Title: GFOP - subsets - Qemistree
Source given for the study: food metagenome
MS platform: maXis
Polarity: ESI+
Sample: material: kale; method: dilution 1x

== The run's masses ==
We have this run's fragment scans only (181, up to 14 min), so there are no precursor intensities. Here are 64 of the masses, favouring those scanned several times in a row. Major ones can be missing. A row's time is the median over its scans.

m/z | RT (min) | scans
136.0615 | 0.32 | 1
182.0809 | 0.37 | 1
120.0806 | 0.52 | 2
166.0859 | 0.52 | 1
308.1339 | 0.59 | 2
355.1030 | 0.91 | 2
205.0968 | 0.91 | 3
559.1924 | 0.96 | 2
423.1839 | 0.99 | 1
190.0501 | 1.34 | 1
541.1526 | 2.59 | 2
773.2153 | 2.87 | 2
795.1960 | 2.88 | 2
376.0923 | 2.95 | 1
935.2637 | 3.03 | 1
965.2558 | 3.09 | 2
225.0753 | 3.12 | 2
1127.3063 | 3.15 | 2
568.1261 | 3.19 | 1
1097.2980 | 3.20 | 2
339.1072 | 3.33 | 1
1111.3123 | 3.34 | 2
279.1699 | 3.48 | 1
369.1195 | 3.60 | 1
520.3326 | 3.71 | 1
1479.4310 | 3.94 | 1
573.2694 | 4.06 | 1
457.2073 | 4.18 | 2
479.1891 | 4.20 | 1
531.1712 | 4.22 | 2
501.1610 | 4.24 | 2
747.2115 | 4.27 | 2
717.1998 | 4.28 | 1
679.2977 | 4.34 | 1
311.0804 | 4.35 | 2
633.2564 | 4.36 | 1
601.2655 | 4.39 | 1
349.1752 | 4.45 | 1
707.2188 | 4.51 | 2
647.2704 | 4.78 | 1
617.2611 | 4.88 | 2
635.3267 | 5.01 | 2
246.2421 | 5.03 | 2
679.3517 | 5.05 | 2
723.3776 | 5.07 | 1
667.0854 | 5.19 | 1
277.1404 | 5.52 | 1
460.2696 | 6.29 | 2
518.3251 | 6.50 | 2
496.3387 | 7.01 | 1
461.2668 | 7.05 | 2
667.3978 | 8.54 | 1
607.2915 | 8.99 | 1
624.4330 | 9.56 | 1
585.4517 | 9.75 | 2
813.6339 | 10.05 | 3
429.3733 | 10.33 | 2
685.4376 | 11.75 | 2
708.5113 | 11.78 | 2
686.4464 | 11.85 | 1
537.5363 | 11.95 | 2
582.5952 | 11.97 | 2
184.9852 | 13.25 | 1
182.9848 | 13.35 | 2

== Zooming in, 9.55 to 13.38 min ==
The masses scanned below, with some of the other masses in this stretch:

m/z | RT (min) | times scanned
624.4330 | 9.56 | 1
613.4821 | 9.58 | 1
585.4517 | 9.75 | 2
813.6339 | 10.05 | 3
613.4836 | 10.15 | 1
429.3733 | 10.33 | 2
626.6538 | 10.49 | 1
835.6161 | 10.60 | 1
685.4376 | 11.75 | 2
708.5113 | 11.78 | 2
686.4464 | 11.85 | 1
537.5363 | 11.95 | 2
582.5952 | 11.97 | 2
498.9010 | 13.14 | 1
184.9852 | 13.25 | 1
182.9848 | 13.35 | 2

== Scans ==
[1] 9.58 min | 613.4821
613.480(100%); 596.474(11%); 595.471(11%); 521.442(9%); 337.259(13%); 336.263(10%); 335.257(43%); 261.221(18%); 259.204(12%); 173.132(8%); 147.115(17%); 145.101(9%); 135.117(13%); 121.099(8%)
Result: Ion C39H65O5+, likely [M+H]+ of C39H64O5; structure open. Likely class: Glycerolipids.
Peaks:
135.117 = C10H15+
145.101 = C11H13+
173.132 = C13H17+
259.204 = C18H27O+
261.221 = C18H29O+
335.257 = C21H35O3+
595.471 = C39H63O4+
613.480 = precursor

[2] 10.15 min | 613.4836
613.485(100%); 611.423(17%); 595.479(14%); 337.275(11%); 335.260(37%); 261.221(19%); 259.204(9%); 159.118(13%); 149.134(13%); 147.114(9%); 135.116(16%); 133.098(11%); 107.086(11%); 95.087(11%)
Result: Ion formula C39H65O5+; adduct and structure open. This scan alone may not settle the call.

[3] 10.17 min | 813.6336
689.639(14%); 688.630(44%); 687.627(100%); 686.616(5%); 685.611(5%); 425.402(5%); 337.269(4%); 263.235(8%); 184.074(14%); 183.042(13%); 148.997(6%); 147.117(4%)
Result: Ion C47H90O8P+, likely [M+H]+ of C47H89O8P; structure open. Likely class: Glycerophospholipids.
Peaks:
147.117 = C11H15+
183.042 = C5H12O5P+
263.235 = C18H31O+
685.611 = C45H81O4+
687.627 = C45H83O4+

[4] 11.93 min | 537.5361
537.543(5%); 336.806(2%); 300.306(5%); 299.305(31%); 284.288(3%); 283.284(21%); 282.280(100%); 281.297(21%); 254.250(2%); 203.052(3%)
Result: Tentatively N-[2-(hexadecanoylamino)ethyl]hexadecanamide, CCCCCCCCCCCCCCCC(=O)NCCNC(=O)CCCCCCCCCCCCCCC or a related isomer (C34H68N2O2, [M+H]+). Likely class: Fatty Acyls.
Peaks:
281.297 = C18H37N2+
282.280 = C18H36NO+
299.305 = C18H39N2O+

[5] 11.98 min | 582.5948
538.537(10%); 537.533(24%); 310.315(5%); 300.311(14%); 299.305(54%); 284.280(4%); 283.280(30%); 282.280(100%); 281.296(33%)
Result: Likely N-[2-(hexadecanoylamino)ethyl]octadecanamide, CCCCCCCCCCCCCCCCCC(=O)NCCNC(=O)CCCCCCCCCCCCCCC or a close isomer (C36H72N2O2, [M+NH4]+).
Peaks:
281.296 = C18H37N2+
282.280 = C18H36NO+
299.305 = C18H39N2O+
537.533 = C34H69N2O2+

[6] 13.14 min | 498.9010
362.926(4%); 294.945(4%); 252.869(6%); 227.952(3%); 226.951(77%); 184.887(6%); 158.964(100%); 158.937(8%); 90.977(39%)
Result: Likely salt cluster ion.

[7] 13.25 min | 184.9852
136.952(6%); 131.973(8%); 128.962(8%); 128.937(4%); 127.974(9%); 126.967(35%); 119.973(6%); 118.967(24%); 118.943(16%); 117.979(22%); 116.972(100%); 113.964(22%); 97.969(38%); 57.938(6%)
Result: Likely inorganic or metal-containing ion.

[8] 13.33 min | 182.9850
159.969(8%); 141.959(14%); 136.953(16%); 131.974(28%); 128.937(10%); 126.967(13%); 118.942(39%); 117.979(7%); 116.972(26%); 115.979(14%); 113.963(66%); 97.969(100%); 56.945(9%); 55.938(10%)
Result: Likely inorganic or metal-containing ion.

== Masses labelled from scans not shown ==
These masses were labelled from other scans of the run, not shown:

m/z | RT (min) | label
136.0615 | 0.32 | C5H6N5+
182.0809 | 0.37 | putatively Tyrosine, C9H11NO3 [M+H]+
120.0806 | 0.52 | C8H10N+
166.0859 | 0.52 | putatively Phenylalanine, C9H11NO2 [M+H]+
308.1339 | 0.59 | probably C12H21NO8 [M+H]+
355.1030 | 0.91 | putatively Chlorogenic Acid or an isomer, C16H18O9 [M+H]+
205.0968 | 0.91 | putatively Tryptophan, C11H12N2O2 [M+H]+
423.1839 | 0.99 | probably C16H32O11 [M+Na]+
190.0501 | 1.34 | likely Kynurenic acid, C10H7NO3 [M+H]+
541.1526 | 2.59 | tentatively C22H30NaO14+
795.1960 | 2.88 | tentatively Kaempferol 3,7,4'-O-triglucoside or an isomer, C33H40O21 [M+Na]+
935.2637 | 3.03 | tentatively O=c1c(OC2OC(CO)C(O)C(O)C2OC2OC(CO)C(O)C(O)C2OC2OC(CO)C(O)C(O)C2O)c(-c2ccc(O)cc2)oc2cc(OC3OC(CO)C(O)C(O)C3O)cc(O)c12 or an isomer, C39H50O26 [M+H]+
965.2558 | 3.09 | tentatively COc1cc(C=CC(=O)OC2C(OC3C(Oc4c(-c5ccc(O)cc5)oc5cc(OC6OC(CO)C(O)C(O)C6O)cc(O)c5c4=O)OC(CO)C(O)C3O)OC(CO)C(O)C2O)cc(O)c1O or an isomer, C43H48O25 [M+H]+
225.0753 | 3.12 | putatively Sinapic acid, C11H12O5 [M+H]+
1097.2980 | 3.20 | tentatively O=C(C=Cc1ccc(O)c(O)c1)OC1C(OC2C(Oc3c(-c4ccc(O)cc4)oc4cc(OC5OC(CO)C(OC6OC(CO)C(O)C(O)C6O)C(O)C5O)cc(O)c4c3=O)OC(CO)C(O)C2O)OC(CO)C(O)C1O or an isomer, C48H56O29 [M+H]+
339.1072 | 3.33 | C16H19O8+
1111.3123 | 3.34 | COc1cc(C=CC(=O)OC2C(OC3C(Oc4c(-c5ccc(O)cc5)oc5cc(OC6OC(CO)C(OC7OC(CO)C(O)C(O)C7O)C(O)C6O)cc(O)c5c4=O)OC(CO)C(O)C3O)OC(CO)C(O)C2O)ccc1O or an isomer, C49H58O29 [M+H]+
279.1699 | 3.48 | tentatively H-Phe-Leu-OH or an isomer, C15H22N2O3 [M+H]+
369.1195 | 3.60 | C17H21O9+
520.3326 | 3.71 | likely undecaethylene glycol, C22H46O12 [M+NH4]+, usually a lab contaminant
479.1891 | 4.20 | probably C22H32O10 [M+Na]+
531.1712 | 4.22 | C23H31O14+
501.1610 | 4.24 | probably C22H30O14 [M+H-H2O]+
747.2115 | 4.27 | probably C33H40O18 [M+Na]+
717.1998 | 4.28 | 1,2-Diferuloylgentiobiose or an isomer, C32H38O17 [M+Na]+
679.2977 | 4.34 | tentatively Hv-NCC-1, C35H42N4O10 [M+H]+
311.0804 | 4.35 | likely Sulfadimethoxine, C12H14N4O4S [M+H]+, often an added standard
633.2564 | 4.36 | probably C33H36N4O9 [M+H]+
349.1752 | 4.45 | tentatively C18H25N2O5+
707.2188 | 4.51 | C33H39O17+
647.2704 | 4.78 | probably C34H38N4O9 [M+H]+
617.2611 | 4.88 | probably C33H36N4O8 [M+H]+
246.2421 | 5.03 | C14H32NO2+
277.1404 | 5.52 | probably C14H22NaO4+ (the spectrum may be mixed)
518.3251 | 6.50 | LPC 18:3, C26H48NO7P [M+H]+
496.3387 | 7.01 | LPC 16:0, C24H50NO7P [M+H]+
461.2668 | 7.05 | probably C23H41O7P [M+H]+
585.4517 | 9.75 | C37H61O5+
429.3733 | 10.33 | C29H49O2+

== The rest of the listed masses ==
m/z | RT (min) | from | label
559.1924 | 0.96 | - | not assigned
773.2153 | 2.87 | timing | probably [M+H]+ of the molecule that gives 795.1960 (tentatively Kaempferol 3,7,4'-O-triglucoside or an isomer)
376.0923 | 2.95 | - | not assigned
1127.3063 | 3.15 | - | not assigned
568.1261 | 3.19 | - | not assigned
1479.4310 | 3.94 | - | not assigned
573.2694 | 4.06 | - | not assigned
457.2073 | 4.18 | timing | probably [M+H]+ of the molecule that gives 479.1891 (C22H32O10)
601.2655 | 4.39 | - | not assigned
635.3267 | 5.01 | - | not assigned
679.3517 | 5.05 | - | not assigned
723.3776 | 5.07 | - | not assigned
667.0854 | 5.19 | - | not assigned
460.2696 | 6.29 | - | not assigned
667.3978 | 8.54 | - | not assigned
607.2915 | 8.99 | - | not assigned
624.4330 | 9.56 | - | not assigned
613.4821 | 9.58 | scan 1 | probably C39H64O5 [M+H]+
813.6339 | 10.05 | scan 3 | probably C47H89O8P [M+H]+
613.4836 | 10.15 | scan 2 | probably C39H65O5+
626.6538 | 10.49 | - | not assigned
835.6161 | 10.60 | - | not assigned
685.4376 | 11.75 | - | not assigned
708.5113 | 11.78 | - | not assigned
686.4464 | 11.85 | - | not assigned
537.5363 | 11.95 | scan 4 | tentatively N-[2-(hexadecanoylamino)ethyl]hexadecanamide or an isomer, C34H68N2O2 [M+H]+, usually a lab contaminant
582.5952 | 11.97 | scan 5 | likely N-[2-(hexadecanoylamino)ethyl]octadecanamide or an isomer, C36H72N2O2 [M+NH4]+, usually a lab contaminant
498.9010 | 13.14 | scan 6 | probably a salt cluster ion
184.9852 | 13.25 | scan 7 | probably an inorganic or metal-containing ion
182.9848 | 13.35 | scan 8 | probably an inorganic or metal-containing ion

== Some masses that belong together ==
- At 2.88 min, 2 masses probably come from one molecule, tentatively Kaempferol 3,7,4'-O-triglucoside or an isomer (C33H40O21): 795.1960 [M+Na]+ and 773.2153 [M+H]+.
- At 4.20 min, 2 masses probably come from one molecule, C22H32O10: 479.1891 [M+Na]+ and 457.2073 [M+H]+.